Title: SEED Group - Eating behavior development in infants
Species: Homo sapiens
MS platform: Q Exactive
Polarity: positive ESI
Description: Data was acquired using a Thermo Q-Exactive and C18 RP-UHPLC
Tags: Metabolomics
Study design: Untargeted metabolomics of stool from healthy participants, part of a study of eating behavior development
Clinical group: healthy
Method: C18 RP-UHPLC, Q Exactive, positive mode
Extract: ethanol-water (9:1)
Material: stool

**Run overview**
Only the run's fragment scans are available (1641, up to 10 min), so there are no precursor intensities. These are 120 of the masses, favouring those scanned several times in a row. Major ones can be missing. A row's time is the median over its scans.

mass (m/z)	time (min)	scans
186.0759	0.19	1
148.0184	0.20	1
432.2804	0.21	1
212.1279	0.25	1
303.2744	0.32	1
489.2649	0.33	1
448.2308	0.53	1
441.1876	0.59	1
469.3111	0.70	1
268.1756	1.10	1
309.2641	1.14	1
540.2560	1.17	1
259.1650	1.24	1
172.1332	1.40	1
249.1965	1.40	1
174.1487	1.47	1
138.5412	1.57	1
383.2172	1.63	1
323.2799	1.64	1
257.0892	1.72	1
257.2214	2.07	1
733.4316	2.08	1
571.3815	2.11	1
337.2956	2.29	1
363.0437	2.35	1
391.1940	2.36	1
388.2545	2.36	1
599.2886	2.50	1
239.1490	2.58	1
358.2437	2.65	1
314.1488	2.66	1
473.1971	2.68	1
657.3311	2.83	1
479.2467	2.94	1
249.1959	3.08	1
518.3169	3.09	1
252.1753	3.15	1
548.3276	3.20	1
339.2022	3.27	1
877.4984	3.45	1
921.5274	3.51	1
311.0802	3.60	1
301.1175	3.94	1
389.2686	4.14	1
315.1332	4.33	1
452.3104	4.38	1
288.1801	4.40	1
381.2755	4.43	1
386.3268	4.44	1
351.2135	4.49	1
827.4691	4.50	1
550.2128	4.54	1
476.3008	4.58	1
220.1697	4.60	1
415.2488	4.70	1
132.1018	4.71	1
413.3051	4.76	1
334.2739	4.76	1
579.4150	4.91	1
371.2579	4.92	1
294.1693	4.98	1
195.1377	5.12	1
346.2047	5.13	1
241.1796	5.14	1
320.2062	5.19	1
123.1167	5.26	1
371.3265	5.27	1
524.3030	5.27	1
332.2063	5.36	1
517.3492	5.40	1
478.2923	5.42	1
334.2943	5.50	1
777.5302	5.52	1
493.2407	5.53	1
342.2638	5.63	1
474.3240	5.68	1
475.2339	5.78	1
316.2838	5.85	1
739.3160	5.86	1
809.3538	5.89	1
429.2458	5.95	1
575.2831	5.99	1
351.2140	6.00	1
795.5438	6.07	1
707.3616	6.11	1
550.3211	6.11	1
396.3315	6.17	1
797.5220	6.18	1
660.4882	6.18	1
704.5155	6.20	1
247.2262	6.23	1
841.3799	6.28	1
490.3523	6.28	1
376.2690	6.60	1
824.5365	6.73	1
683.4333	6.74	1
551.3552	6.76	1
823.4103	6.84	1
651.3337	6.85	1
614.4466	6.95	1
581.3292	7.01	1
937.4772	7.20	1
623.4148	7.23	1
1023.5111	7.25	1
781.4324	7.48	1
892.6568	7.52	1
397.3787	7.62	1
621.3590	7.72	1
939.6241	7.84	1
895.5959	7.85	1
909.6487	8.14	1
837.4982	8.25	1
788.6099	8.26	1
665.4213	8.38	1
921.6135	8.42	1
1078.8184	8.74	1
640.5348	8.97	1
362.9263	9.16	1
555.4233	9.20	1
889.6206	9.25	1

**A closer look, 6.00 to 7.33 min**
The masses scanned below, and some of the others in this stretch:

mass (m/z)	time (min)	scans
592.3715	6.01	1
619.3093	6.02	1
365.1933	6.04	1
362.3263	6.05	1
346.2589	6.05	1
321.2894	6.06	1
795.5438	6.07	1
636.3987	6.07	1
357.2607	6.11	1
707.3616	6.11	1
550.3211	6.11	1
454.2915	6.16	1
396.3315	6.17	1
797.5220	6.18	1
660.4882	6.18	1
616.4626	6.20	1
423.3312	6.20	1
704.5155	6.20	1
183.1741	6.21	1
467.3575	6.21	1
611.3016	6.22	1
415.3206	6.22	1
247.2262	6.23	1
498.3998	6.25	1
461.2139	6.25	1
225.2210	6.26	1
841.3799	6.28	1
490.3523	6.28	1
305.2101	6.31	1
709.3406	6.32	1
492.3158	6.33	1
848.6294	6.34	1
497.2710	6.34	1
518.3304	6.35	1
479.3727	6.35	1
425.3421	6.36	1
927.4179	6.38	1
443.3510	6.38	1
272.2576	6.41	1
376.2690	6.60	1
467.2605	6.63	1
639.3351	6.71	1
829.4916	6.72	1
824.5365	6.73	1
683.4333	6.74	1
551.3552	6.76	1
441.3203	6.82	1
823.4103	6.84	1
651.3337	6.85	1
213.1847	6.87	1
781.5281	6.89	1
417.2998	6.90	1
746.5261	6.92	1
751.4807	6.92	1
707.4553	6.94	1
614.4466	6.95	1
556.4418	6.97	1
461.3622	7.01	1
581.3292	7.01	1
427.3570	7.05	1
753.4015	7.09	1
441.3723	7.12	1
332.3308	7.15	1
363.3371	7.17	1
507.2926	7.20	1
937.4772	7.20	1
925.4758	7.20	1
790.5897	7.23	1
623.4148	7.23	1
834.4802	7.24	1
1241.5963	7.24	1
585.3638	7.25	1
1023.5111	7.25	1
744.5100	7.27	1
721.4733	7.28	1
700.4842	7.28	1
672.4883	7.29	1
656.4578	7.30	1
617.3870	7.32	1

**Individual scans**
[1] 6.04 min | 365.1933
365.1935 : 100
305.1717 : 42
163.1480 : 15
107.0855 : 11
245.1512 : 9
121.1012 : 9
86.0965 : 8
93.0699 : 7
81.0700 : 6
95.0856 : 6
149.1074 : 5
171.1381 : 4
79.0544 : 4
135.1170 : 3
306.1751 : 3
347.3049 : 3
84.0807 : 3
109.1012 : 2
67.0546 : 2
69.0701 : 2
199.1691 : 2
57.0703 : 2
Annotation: Mass differences fit C2H4O2 to 305.1717. By mass alone: 171.1381 C10H19O2+, 163.1480 C12H19+, 149.1074 C9H13N2+, 135.1170 C10H15+, 109.1012 C8H13+, 107.0855 C8H11+, 95.0856 C7H11+, 93.0699 C7H9+, 86.0965 C5H12N+, 84.0807 C5H10N+, 81.0700 C6H9+, 79.0544 C6H7+. Possible markers: 86.0965 (leucine or isoleucine immonium). Formula candidates: C16H25N6O4+ 0.10. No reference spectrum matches.

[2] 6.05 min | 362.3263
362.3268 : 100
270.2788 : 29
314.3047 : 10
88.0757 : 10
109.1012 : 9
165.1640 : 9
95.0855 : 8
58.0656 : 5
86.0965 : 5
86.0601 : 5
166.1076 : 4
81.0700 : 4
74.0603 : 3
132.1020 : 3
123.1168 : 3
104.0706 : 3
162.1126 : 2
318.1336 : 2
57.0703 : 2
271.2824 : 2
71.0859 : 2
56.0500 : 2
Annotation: Composition C20H44NO4+; not identified further. (p = 0.95).
Fragment ions: 56.0500 C3H6N+; 57.0703 C4H9+; 58.0656 C3H8N+; 71.0859 C5H11+; 74.0603 C3H8NO+; 81.0700 C6H9+; 86.0601 C4H8NO+; 86.0965 C5H12N+; 88.0757 C4H10NO+; 95.0855 C7H11+; 104.0706 C4H10NO2+; 109.1012 C8H13+; 123.1168 C9H15+; 132.1020 C6H14NO2+; 162.1126 C7H16NO3+; 165.1640 C12H21+; 166.1076 C6H16NO4+; 270.2788 C17H36NO+ (loss of C3H8O3); 314.3047 C19H40NO2+ (loss of CH4O2); 362.3268 C20H44NO4+ precursor

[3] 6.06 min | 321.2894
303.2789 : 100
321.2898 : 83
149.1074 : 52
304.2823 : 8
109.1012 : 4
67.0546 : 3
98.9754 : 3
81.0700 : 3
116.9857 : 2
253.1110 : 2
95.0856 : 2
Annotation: C20H37N2O+; most likely C20H36N2O as [M+H]+. No structure assigned. (p = 0.79).
Fragment ions: 109.1012 C8H13+; 149.1074 C9H13N2+; 303.2789 C20H35N2+ (loss of H2O); 321.2898 C20H37N2O+ precursor

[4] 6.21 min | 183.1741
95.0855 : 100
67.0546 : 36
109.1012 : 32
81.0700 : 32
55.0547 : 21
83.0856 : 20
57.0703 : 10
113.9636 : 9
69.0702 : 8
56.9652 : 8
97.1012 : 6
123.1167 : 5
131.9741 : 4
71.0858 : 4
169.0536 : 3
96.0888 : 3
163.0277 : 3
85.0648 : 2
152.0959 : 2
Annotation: C12H23O+; most likely C12H22O as [M+H]+. No structure assigned. (p = 0.70).
Fragment ions: 55.0547 C4H7+; 57.0703 C4H9+; 67.0546 C5H7+; 69.0702 C5H9+; 81.0700 C6H9+; 83.0856 C6H11+; 95.0855 C7H11+ (loss of C5H12O); 97.1012 C7H13+ (loss of C5H10O); 109.1012 C8H13+ (loss of C4H10O); 123.1167 C9H15+ (loss of C3H8O)

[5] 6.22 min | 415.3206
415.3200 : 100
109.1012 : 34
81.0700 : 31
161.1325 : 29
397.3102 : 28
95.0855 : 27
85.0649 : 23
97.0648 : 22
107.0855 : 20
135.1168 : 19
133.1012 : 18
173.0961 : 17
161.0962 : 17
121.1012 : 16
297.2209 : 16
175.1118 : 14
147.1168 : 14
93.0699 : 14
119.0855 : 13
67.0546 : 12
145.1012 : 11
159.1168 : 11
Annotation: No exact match. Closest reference: cholestan-6-oxo-3,5-diol (LMST01010126), CC(C)CCCC(C)C1CCC2C3CC(=O)C4(O)CC(O)CCC4(C)C3CCC12C ([M+H-H2O]+ 401.3414), shifted by +13.9793 (+O -H2). That gives C27H43O3+. The scaffold is a hypothesis.
Fragment ions: 67.0546 C5H7+; 81.0700 C6H9+; 85.0649 C5H9O+; 93.0699 C7H9+; 95.0855 C7H11+; 97.0648 C6H9O+; 107.0855 C8H11+; 109.1012 C8H13+; 119.0855 C9H11+; 135.1168 C10H15+; 145.1012 C11H13+; 147.1168 C11H15+; 159.1168 C12H15+; 161.0962 C11H13O+; 161.1325 C12H17+; 173.0961 C12H13O+; 175.1118 C12H15O+; 397.3102 C27H41O2+ (loss of H2O); 415.3200 C27H43O3+ precursor

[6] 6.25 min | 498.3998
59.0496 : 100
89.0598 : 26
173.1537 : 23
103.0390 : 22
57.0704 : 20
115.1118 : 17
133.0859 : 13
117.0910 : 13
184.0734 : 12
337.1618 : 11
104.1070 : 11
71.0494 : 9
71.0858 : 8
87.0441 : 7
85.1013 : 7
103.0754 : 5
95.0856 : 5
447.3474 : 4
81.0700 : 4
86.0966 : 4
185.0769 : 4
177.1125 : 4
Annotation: C25H56NO8+; most likely C25H52O8 as [M+NH4]+. No structure assigned. (p = 0.94). Likely class: Organooxygen compounds.
Ranked candidates for C25H52O8 [M+NH4]+: CCCCOCC(C)OCC(C)OCC(C)OCC(C)OCC(C)OCC(C)OCC(C)O (36%); CCCCOC(C)COC(C)COC(C)COC(C)COC(C)COC(C)COC(C)CO (7%); CCC(C)OCC(C)OCC(C)OCC(C)OCC(C)OCC(C)OCC(C)OCC(C)O (5%); CC(C)COC(C)COC(C)COC(C)COC(C)COC(C)COC(C)COC(C)CO (4%); none of these (48%)
Fragment ions: 57.0704 C4H9+; 59.0496 C3H7O+; 71.0494 C4H7O+; 71.0858 C5H11+; 81.0700 C6H9+; 85.1013 C6H13+; 87.0441 C4H7O2+; 89.0598 C4H9O2+; 95.0856 C7H11+; 103.0390 C4H7O3+; 103.0754 C5H11O2+; 115.1118 C7H15O+; 117.0910 C6H13O2+; 173.1537 C10H21O2+

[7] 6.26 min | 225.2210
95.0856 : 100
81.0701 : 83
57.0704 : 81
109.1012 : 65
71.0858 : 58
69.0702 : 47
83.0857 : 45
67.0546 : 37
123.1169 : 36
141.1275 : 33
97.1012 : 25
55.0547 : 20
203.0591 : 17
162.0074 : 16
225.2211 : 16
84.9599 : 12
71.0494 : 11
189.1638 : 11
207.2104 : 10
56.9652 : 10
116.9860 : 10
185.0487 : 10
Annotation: Composition C15H29O+; not identified further. (p = 1.00).
Fragment ions: 55.0547 C4H7+; 57.0704 C4H9+; 67.0546 C5H7+; 69.0702 C5H9+; 71.0494 C4H7O+; 71.0858 C5H11+; 81.0701 C6H9+; 83.0857 C6H11+; 95.0856 C7H11+; 97.1012 C7H13+; 109.1012 C8H13+; 123.1169 C9H15+; 141.1275 C9H17O+ (loss of C6H12); 207.2104 C15H27+ (loss of H2O); 225.2211 C15H29O+ precursor

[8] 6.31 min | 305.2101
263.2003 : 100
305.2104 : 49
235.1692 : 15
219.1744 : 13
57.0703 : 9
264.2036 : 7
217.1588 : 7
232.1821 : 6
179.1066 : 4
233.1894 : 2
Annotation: Composition C19H29O3+; not identified further. (p = 1.00).
Ranked candidates for C19H30O4 [M+H-H2O]+: CCOC(=O)CC(O)c1cc(C(C)(C)C)c(O)c(C(C)(C)C)c1 (in silico) (13%); none of these (87%)
Fragment ions: 57.0703 C4H9+; 179.1066 C11H15O2+; 217.1588 C15H21O+ (loss of C4H8O2); 219.1744 C15H23O+ (loss of C4H6O2); 235.1692 C15H23O2+ (loss of C4H6O); 263.2003 C17H27O2+ (loss of C2H2O); 305.2104 C19H29O3+ precursor

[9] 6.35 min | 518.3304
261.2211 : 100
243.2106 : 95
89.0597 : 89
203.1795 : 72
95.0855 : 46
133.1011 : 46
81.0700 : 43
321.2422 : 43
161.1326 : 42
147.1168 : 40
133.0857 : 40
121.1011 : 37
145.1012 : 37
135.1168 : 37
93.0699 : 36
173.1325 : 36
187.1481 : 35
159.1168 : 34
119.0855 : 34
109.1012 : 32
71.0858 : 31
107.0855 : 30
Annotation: C26H48NO9+; most likely C26H44O9 as [M+NH4]+. No structure assigned. (p = 0.93).
Fragment ions: 71.0858 C5H11+; 81.0700 C6H9+; 89.0597 C4H9O2+; 93.0699 C7H9+; 95.0855 C7H11+; 107.0855 C8H11+; 109.1012 C8H13+; 119.0855 C9H11+; 135.1168 C10H15+; 145.1012 C11H13+; 147.1168 C11H15+; 159.1168 C12H15+; 161.1326 C12H17+; 173.1325 C13H17+; 187.1481 C14H19+; 203.1795 C15H23+; 243.2106 C18H27+; 261.2211 C18H29O+; 321.2422 C20H33O3+

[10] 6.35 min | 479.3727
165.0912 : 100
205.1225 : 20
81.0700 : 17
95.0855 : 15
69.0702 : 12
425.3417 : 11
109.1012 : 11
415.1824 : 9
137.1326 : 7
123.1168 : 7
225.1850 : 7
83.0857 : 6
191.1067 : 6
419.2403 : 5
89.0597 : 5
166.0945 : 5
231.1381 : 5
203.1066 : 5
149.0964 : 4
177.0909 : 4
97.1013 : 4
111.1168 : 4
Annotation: C29H51O5+; most likely C29H50O5 as [M+H]+. No structure assigned. (p = 0.96). Likely class: Prenol lipids.
Fragment ions: 69.0702 C5H9+; 81.0700 C6H9+; 83.0857 C6H11+; 95.0855 C7H11+; 109.1012 C8H13+; 123.1168 C9H15+; 137.1326 C10H17+; 149.0964 C10H13O+; 165.0912 C10H13O2+; 177.0909 C11H13O2+; 191.1067 C12H15O2+; 203.1066 C13H15O2+; 205.1225 C13H17O2+; 225.1850 C14H25O2+; 231.1381 C15H19O2+; 425.3417 C29H45O2+ (loss of 3 H2O)

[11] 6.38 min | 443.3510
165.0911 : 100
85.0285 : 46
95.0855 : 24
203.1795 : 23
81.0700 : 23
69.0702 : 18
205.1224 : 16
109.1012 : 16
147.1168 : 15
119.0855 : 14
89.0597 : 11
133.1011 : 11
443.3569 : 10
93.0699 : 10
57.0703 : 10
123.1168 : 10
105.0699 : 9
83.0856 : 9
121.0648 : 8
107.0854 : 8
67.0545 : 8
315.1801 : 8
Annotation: Composition C29H47O3+; not identified further. (p = 0.99). Likely class: Prenol lipids.
Fragment ions: 57.0703 C4H9+; 67.0545 C5H7+; 69.0702 C5H9+; 81.0700 C6H9+; 83.0856 C6H11+; 85.0285 C4H5O2+; 93.0699 C7H9+; 95.0855 C7H11+; 105.0699 C8H9+; 107.0854 C8H11+; 109.1012 C8H13+; 119.0855 C9H11+; 121.0648 C8H9O+; 123.1168 C9H15+; 147.1168 C11H15+; 165.0911 C10H13O2+; 203.1795 C15H23+; 205.1224 C13H17O2+; 443.3569 C29H47O3+ precursor

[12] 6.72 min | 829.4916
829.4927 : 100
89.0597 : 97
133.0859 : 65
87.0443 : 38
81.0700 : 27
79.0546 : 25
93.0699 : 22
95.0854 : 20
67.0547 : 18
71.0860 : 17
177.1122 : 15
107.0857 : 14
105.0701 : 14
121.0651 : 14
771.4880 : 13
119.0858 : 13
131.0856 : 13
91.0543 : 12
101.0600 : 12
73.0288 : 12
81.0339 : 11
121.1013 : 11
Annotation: Tentatively CCCCCCCCCc1ccc(OCCOCCOCCOCCOCCOCCOCCOCCOCCOCCOCCOCCOCC(=O)O)cc1 (C41H74O15, [M+Na]+). This ion alone may not settle the call. (p = 0.59).
Fragment ions: 67.0547 C5H7+; 71.0860 C5H11+; 73.0288 C3H5O2+; 79.0546 C6H7+; 81.0339 C5H5O+; 81.0700 C6H9+; 87.0443 C4H7O2+; 89.0597 C4H9O2+; 91.0543 C7H7+; 93.0699 C7H9+; 95.0854 C7H11+; 101.0600 C5H9O2+; 105.0701 C8H9+; 107.0857 C8H11+; 119.0858 C9H11+; 121.0651 C8H9O+; 131.0856 C10H11+; 177.1122 C8H17O4+; 829.4927 C41H74NaO15+ precursor

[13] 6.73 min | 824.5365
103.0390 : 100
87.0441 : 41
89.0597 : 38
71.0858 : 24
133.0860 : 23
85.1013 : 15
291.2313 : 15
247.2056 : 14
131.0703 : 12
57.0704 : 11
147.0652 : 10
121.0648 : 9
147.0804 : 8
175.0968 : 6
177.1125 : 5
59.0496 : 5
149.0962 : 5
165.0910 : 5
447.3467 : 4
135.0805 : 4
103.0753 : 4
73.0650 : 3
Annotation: Elutes with scan 12, and together they fit one molecule, C41H74O15, as [M+Na]+ there and [M+NH4]+ here. Tentatively CCCCCCCCCc1ccc(OCCOCCOCCOCCOCCOCCOCCOCCOCCOCCOCCOCCOCC(=O)O)cc1 (C41H74O15, [M+NH4]+). (p = 0.63). Likely class: Phenol ethers.
Ranked candidates for C41H74O15 [M+NH4]+: CCCCCCCCCc1ccc(OCCOCCOCCOCCOCCOCCOCCOCCOCCOCCOCCOCCOCC(=O)O)cc1 (63%); CCC(C)CCC(CC)c1ccc(OCCOCCOCCOCCOCCOCCOCCOCCOCCOCCOCCOCCOCC(=O)O)cc1 (6%); CCCCCCCCc1ccc(OCCOCCOCCOCCOCCOCCOCCOCCOCCOCCOCCOCCOCC(=O)OC)cc1 (3%); none of these (28%)
Fragment ions: 57.0704 C4H9+; 59.0496 C3H7O+; 71.0858 C5H11+; 85.1013 C6H13+; 87.0441 C4H7O2+; 89.0597 C4H9O2+; 103.0390 C4H7O3+; 121.0648 C8H9O+; 131.0703 C6H11O3+; 147.0652 C6H11O4+; 147.0804 C10H11O+; 149.0962 C10H13O+; 165.0910 C10H13O2+; 175.0968 C8H15O4+; 177.1125 C8H17O4+; 247.2056 C17H27O+; 291.2313 C19H31O2+; 447.3467 C28H47O4+

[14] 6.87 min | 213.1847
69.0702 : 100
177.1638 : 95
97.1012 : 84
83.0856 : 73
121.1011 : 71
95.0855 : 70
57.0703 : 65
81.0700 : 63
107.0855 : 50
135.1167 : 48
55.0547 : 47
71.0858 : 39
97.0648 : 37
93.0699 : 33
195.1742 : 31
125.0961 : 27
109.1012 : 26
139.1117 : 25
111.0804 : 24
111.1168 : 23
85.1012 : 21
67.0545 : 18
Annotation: Composition C13H25O2+; not identified further. (p = 1.00).
Ranked candidates: 13-Hydroxytridecanoic acid, O=C(O)CCCCCCCCCCCCO as [M+H-H2O]+ (4%); delta-Tridecalactone, CCCCCCCCC1CCCC(=O)O1 as [M+H]+ (4%); 8-hydroxytridecanoic acid, CCCCCC(O)CCCCCCC(=O)O as [M+H-H2O]+ (3%); none of these (89%)
Fragment ions: 55.0547 C4H7+; 57.0703 C4H9+; 67.0545 C5H7+; 69.0702 C5H9+; 71.0858 C5H11+; 81.0700 C6H9+; 83.0856 C6H11+; 85.1012 C6H13+; 93.0699 C7H9+; 95.0855 C7H11+; 97.0648 C6H9O+; 97.1012 C7H13+; 107.0855 C8H11+; 109.1012 C8H13+; 111.0804 C7H11O+; 111.1168 C8H15+; 125.0961 C8H13O+ (loss of C5H12O); 135.1167 C10H15+; 139.1117 C9H15O+ (loss of C4H10O); 177.1638 C13H21+ (loss of 2 H2O); 195.1742 C13H23O+ (loss of H2O)

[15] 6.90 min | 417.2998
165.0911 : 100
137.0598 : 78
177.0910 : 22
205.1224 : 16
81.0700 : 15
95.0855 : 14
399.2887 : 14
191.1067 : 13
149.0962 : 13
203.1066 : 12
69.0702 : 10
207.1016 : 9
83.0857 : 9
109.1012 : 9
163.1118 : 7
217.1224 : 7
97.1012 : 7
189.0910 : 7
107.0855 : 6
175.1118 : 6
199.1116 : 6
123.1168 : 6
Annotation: Tentative composition C26H41O4+. (p = 0.76).
Fragment ions: 69.0702 C5H9+; 81.0700 C6H9+; 83.0857 C6H11+; 95.0855 C7H11+; 97.1012 C7H13+; 107.0855 C8H11+; 109.1012 C8H13+; 123.1168 C9H15+; 137.0598 C8H9O2+; 149.0962 C10H13O+; 163.1118 C11H15O+; 165.0911 C10H13O2+; 175.1118 C12H15O+; 177.0910 C11H13O2+; 189.0910 C12H13O2+; 191.1067 C12H15O2+; 199.1116 C14H15O+; 203.1066 C13H15O2+; 205.1224 C13H17O2+; 207.1016 C12H15O3+; 217.1224 C14H17O2+; 399.2887 C26H39O3+ (loss of H2O)

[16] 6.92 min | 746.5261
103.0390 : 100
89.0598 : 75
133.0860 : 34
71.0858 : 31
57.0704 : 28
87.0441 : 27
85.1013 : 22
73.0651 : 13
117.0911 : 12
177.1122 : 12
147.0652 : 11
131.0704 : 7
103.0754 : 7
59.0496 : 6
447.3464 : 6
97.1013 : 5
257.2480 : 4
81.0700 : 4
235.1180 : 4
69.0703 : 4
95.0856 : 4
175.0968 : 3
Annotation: C36H76NO14+; most likely C36H72O14 as [M+NH4]+. No structure assigned. (p = 0.98). Likely class: Carboxylic acids and derivatives.
Ranked candidates for C36H72O14 [M+NH4]+: CCCCCCCCCCCCOCCOCCOCCOCCOCCOCCOCCOCCOCCOCCOCCOCC(=O)O (49%); CCCCCCCCCCCCOCCOCCOC(=O)COCCOCCOCCOCCOCCOCCOCCOCCOCCO (in silico) (4%); none of these (47%)
Fragment ions: 57.0704 C4H9+; 59.0496 C3H7O+; 71.0858 C5H11+; 73.0651 C4H9O+; 85.1013 C6H13+; 87.0441 C4H7O2+; 89.0598 C4H9O2+; 97.1013 C7H13+; 103.0390 C4H7O3+; 103.0754 C5H11O2+; 117.0911 C6H13O2+; 131.0704 C6H11O3+; 147.0652 C6H11O4+; 177.1122 C8H17O4+; 257.2480 C16H33O2+

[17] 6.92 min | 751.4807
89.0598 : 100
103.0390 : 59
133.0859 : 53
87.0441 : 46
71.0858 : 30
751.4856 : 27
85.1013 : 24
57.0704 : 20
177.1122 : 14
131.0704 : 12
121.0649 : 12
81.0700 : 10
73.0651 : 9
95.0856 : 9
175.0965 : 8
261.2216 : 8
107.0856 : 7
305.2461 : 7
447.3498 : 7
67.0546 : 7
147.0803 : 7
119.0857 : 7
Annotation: Comes out with scan 16, and the two masses fit one molecule, C36H72O14, as [M+NH4]+ there and [M+Na]+ here. So this ion is probably C36H72NaO14+.
Fragment ions: 57.0704 C4H9+; 67.0546 C5H7+; 71.0858 C5H11+; 73.0651 C4H9O+; 81.0700 C6H9+; 85.1013 C6H13+; 87.0441 C4H7O2+; 89.0598 C4H9O2+; 95.0856 C7H11+; 103.0390 C4H7O3+; 107.0856 C8H11+; 119.0857 C9H11+; 121.0649 C8H9O+; 131.0704 C6H11O3+; 147.0803 C10H11O+; 175.0965 C8H15O4+; 177.1122 C8H17O4+; 261.2216 C18H29O+; 751.4856 C36H72NaO14+ precursor

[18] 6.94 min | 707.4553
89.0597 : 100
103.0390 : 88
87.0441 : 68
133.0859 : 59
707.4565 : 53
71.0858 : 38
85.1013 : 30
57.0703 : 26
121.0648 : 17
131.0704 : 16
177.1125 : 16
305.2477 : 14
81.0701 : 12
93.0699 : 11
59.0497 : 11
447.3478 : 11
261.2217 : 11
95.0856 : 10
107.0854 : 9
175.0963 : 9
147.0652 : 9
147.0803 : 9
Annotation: C34H68NaO13+; most likely C34H68O13 as [M+Na]+. No structure assigned. This ion alone may not settle the call. (p = 0.83).
Fragment ions: 57.0703 C4H9+; 59.0497 C3H7O+; 71.0858 C5H11+; 81.0701 C6H9+; 85.1013 C6H13+; 87.0441 C4H7O2+; 89.0597 C4H9O2+; 93.0699 C7H9+; 95.0856 C7H11+; 103.0390 C4H7O3+; 107.0854 C8H11+; 121.0648 C8H9O+; 131.0704 C6H11O3+; 147.0652 C6H11O4+; 147.0803 C10H11O+; 175.0963 C8H15O4+; 177.1125 C8H17O4+; 261.2217 C18H29O+; 305.2477 C20H33O2+; 707.4565 C34H68NaO13+ precursor

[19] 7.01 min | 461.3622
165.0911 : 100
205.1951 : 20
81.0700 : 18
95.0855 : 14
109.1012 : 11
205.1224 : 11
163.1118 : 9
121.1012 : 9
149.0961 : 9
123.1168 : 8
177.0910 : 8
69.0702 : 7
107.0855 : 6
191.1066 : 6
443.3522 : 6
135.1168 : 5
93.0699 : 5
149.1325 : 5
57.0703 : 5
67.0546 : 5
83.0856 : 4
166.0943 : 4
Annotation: Composition C29H49O4+; not identified further. (p = 1.00). Likely class: Prenol lipids.
Fragment ions: 57.0703 C4H9+; 67.0546 C5H7+; 69.0702 C5H9+; 81.0700 C6H9+; 83.0856 C6H11+; 93.0699 C7H9+; 95.0855 C7H11+; 107.0855 C8H11+; 109.1012 C8H13+; 123.1168 C9H15+; 135.1168 C10H15+; 149.0961 C10H13O+; 149.1325 C11H17+; 163.1118 C11H15O+; 165.0911 C10H13O2+; 177.0910 C11H13O2+; 191.1066 C12H15O2+; 205.1224 C13H17O2+; 205.1951 C15H25+; 443.3522 C29H47O3+ (loss of H2O)

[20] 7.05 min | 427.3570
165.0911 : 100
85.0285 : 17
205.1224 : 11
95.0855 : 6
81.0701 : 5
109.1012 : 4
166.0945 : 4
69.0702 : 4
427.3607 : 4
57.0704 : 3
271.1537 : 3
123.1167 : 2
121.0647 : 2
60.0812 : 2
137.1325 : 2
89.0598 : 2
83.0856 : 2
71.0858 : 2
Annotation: Composition C29H47O2+; not identified further. (p = 1.00). Likely class: Prenol lipids.
Ranked candidates for C29H46O2 [M+H]+: CC(C)=CCCC(C)=CCCC(C)CCCC1(C)CCc2c(C)c(O)c(C)c(C)c2O1 (44%); CC(C)=CCCC(C)=CCCC(C)=CCCC(C)CCc1c(C)c(O)c(C)c(C)c1O (6%); none of these (50%)
Fragment ions: 81.0701 C6H9+; 85.0285 C4H5O2+; 95.0855 C7H11+; 109.1012 C8H13+; 165.0911 C10H13O2+; 205.1224 C13H17O2+; 427.3607 C29H47O2+ precursor

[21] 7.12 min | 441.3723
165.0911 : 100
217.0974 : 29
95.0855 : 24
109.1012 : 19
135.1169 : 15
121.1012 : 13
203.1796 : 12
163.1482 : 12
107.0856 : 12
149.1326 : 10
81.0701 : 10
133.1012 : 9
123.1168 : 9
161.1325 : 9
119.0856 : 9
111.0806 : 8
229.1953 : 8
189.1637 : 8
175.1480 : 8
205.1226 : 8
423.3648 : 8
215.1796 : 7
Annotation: Tentatively Soyaspongenol C, CC1(C)C=CC2(C)CCC3(C)C(=CCC4C5(C)CCC(O)C(C)(CO)C5CCC43C)C2C1 (C30H48O2, [M+H]+). (p = 0.58). Likely class: Prenol lipids.
Ranked candidates for C30H48O2 [M+H]+: Soyaspongenol C, CC1(C)C=CC2(C)CCC3(C)C(=CCC4C5(C)CCC(O)C(C)(CO)C5CCC43C)C2C1 (58%); allobetulone, CC1(C)CCC23CCC4(C)C(CCC5C6(C)CCC(=O)C(C)(C)C6CCC54C)C2C1OC3 (8%); Karounidiol, CC1(CO)CCC2(C)CCC3(C)C4=CCC5C(C)(CCC(O)C5(C)C)C4=CCC3(C)C2C1 (6%); Mupinensisone, CC1(CO)CCC2(C)CCC3(C)C(=CCC4C5(C)CCC(=O)C(C)(C)C5CCC43C)C2C1 (4%); none of these (24%)
Fragment ions: 81.0701 C6H9+; 95.0855 C7H11+; 107.0856 C8H11+; 109.1012 C8H13+; 111.0806 C7H11O+; 119.0856 C9H11+; 123.1168 C9H15+; 135.1169 C10H15+; 149.1326 C11H17+; 161.1325 C12H17+; 163.1482 C12H19+; 165.0911 C10H13O2+; 175.1480 C13H19+; 189.1637 C14H21+; 203.1796 C15H23+; 205.1226 C13H17O2+; 215.1796 C16H23+; 229.1953 C17H25+

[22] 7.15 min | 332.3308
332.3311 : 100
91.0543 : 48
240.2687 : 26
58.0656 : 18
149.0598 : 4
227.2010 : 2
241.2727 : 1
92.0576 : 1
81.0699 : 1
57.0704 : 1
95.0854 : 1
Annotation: Composition C23H42N+; not identified further. (p = 1.00). Likely class: Benzene and substituted derivatives.
Fragment ions: 58.0656 C3H8N+; 91.0543 C7H7+; 240.2687 C16H34N+ (loss of C7H8); 332.3311 C23H42N+ precursor

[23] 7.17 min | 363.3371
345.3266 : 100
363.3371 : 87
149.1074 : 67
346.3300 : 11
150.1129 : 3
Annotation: C23H43N2O+; most likely C23H42N2O as [M+H]+. No structure assigned. (p = 0.95).
Fragment ions: 149.1074 C9H13N2+; 345.3266 C23H41N2+ (loss of H2O); 363.3371 C23H43N2O+ precursor

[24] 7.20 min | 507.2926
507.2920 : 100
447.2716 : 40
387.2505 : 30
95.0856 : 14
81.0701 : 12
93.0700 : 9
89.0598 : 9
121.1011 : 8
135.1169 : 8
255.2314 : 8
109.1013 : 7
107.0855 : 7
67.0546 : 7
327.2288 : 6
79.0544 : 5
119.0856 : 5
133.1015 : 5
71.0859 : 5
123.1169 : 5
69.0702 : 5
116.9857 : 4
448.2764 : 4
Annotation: C26H44NaO8+; most likely C26H44O8 as [M+Na]+. No structure assigned. (p = 0.98).
Fragment ions: 67.0546 C5H7+; 69.0702 C5H9+; 71.0859 C5H11+; 79.0544 C6H7+; 81.0701 C6H9+; 89.0598 C4H9O2+; 93.0700 C7H9+; 95.0856 C7H11+; 107.0855 C8H11+; 109.1013 C8H13+; 119.0856 C9H11+; 123.1169 C9H15+; 135.1169 C10H15+; 255.2314 C16H31O2+; 327.2288 C20H32NaO2+; 387.2505 C22H36NaO4+; 447.2716 C24H40NaO6+ (loss of C2H4O2); 507.2920 C26H44NaO8+ precursor

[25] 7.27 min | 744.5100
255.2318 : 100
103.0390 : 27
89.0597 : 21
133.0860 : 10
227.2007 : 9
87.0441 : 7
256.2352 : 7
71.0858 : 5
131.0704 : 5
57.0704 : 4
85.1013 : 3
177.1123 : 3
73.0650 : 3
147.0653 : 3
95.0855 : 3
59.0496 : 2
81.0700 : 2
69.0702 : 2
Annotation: C36H74NO14+; most likely C36H70O14 as [M+NH4]+. No structure assigned. (p = 0.95).
Ranked candidates for C36H70O14 [M+NH4]+: CCCCCCCCCCCCCC(=O)OCCOCCOCCOCCOCCOCCOCCOCCOCCOCCOCC(=O)O (in silico) (16%); none of these (84%)
Fragment ions: 57.0704 C4H9+; 71.0858 C5H11+; 87.0441 C4H7O2+; 89.0597 C4H9O2+; 103.0390 C4H7O3+; 131.0704 C6H11O3+; 227.2007 C14H27O2+; 255.2318 C16H31O2+

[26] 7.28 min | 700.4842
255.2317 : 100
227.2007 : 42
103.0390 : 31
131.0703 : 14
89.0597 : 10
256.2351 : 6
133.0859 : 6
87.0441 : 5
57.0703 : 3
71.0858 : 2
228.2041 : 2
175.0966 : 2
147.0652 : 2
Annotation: C34H70NO13+; most likely C34H66O13 as [M+NH4]+. No structure assigned. (p = 0.97).
Ranked candidates for C34H66O13 [M+NH4]+: CCCCCCCCCCCCCC(=O)OCCOCCOCCOCCOCCOCCOCCOCCOCCOCC(=O)O (in silico) (15%); none of these (85%)
Fragment ions: 87.0441 C4H7O2+; 89.0597 C4H9O2+; 103.0390 C4H7O3+; 131.0703 C6H11O3+; 227.2007 C14H27O2+; 255.2317 C16H31O2+

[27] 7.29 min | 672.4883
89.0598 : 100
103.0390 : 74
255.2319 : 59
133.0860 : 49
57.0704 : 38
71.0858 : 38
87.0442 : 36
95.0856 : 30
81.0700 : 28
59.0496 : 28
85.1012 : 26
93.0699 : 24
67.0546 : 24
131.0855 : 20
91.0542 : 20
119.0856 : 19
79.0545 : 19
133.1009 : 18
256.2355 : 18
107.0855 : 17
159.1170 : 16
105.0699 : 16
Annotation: C33H70NO12+; most likely C33H66O12 as [M+NH4]+. No structure assigned. (p = 0.98).
Fragment ions: 57.0704 C4H9+; 59.0496 C3H7O+; 67.0546 C5H7+; 71.0858 C5H11+; 79.0545 C6H7+; 81.0700 C6H9+; 85.1012 C6H13+; 87.0442 C4H7O2+; 89.0598 C4H9O2+; 91.0542 C7H7+; 93.0699 C7H9+; 95.0856 C7H11+; 103.0390 C4H7O3+; 105.0699 C8H9+; 107.0855 C8H11+; 119.0856 C9H11+; 131.0855 C10H11+; 159.1170 C12H15+; 255.2319 C16H31O2+

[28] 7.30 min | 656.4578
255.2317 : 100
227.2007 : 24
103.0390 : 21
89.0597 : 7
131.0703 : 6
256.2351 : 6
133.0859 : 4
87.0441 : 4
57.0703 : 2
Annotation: C32H66NO12+; most likely C32H62O12 as [M+NH4]+. No structure assigned. (p = 0.99). Likely class: Carboxylic acids and derivatives.
Ranked candidates for C32H62O12 [M+NH4]+: CCCCCCCCCCCCCC(=O)OCCOCCOCCOCCOCCOCCOCCOCCOCC(=O)O (in silico) (22%); none of these (78%)
Fragment ions: 89.0597 C4H9O2+; 103.0390 C4H7O3+; 131.0703 C6H11O3+; 227.2007 C14H27O2+; 255.2317 C16H31O2+

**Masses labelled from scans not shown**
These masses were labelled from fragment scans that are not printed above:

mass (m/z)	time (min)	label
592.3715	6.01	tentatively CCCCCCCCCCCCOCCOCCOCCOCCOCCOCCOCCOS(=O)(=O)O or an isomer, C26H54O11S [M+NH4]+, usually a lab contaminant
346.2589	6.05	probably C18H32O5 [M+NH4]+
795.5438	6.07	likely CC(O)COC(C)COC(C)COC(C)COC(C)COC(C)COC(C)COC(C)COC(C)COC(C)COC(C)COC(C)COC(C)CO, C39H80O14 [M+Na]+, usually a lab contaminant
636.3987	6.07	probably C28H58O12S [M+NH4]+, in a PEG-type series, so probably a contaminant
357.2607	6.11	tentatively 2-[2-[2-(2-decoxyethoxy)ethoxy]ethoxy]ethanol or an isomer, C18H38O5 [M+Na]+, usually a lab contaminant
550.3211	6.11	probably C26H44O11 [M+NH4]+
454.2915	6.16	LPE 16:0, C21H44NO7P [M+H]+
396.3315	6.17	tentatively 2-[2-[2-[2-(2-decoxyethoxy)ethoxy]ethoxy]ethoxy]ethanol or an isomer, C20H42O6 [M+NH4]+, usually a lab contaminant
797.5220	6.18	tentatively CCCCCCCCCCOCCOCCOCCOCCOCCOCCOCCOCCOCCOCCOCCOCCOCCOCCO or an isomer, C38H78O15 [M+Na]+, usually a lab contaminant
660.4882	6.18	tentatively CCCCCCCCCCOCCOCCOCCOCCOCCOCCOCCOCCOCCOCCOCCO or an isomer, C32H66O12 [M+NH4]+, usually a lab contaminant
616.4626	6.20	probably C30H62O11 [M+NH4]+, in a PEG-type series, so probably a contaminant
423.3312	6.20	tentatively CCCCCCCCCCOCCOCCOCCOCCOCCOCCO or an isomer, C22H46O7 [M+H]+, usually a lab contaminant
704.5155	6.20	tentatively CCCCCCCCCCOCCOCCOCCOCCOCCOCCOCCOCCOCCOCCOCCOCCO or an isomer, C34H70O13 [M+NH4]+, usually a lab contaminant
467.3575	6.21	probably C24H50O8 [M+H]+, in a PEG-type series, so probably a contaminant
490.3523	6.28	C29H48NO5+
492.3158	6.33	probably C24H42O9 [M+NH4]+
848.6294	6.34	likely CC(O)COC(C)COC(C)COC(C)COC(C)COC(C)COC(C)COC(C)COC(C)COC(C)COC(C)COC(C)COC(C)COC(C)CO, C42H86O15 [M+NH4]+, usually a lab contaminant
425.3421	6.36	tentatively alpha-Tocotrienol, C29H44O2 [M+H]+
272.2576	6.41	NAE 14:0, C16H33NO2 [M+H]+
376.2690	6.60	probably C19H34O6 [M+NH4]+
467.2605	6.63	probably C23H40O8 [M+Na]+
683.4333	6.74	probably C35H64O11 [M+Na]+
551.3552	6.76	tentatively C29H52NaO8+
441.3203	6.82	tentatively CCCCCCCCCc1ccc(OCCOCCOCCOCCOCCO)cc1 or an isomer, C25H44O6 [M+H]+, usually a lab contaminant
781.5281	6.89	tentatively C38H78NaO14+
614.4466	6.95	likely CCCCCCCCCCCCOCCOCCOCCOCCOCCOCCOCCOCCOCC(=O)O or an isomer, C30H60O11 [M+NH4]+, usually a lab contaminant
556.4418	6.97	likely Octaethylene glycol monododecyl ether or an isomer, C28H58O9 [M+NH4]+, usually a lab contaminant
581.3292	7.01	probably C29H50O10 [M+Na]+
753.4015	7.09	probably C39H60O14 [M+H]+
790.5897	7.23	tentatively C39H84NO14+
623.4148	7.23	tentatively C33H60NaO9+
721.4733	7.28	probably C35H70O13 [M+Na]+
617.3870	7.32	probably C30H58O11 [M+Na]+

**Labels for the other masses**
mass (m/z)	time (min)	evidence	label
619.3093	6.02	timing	probably [M+2Na-H]+ of the molecule that gives 592.3715 (tentatively CCCCCCCCCCCCOCCOCCOCCOCCOCCOCCOCCOS(=O)(=O)O or an isomer), usually a lab contaminant
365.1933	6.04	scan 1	not assigned
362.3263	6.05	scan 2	C20H44NO4+
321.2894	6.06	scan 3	probably C20H36N2O [M+H]+
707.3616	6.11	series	likely a PEG-type polymer or detergent, one of a series 44.026 Da apart in neutral mass
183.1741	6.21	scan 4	probably C12H22O [M+H]+
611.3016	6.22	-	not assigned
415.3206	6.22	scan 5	C27H43O3+
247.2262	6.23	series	likely a PEG-type polymer or detergent, one of a series 44.026 Da apart in neutral mass
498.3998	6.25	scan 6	probably C25H52O8 [M+NH4]+
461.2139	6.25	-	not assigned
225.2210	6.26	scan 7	C15H29O+
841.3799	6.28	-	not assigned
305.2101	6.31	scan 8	C19H29O3+
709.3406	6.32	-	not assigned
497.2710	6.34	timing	probably [M+Na]+ of the molecule that gives 492.3158 (C24H42O9)
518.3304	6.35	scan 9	probably C26H44O9 [M+NH4]+
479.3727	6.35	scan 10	probably C29H50O5 [M+H]+
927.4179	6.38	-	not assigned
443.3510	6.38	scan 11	C29H47O3+
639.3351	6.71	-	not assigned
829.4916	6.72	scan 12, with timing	probably [M+Na]+ of the molecule that gives 824.5365 (C41H74O15), usually a lab contaminant
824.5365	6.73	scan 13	tentatively CCCCCCCCCc1ccc(OCCOCCOCCOCCOCCOCCOCCOCCOCCOCCOCCOCCOCC(=O)O)cc1, C41H74O15 [M+NH4]+, usually a lab contaminant
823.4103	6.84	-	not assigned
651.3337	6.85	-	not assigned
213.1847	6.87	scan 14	C13H25O2+
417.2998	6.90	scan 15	tentatively C26H41O4+
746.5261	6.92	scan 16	probably C36H72O14 [M+NH4]+
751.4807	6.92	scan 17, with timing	probably [M+Na]+ of the molecule that gives 746.5261 (C36H72O14)
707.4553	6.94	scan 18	probably C34H68O13 [M+Na]+
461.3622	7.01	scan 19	C29H49O4+
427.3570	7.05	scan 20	C29H47O2+
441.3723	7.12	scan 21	tentatively Soyaspongenol C, C30H48O2 [M+H]+
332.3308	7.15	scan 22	C23H42N+
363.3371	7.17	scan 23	probably C23H42N2O [M+H]+
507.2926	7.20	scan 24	probably C26H44O8 [M+Na]+
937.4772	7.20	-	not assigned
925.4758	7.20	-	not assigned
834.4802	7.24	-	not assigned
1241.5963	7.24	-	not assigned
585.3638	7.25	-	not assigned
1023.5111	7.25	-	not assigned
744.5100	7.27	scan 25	probably C36H70O14 [M+NH4]+
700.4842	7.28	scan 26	probably C34H66O13 [M+NH4]+
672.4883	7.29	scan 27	probably C33H66O12 [M+NH4]+
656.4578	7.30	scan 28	probably C32H62O12 [M+NH4]+

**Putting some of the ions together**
- At 6.01 min, 2 masses probably come from one molecule, tentatively CCCCCCCCCCCCOCCOCCOCCOCCOCCOCCOCCOS(=O)(=O)O or an isomer (C26H54O11S), usually a lab contaminant: 592.3715 [M+NH4]+ and 619.3093 [M+2Na-H]+.
- At 6.33 min, 2 masses probably come from one molecule, C24H42O9: 492.3158 [M+NH4]+ and 497.2710 [M+Na]+.
- At 6.73 min, 2 masses probably come from one molecule, tentatively CCCCCCCCCc1ccc(OCCOCCOCCOCCOCCOCCOCCOCCOCCOCCOCCOCCOCC(=O)O)cc1 (C41H74O15), usually a lab contaminant: 824.5365 [M+NH4]+ and 829.4916 [M+Na]+.
- At 6.92 min, 2 masses probably come from one molecule, C36H72O14: 746.5261 [M+NH4]+ and 751.4807 [M+Na]+.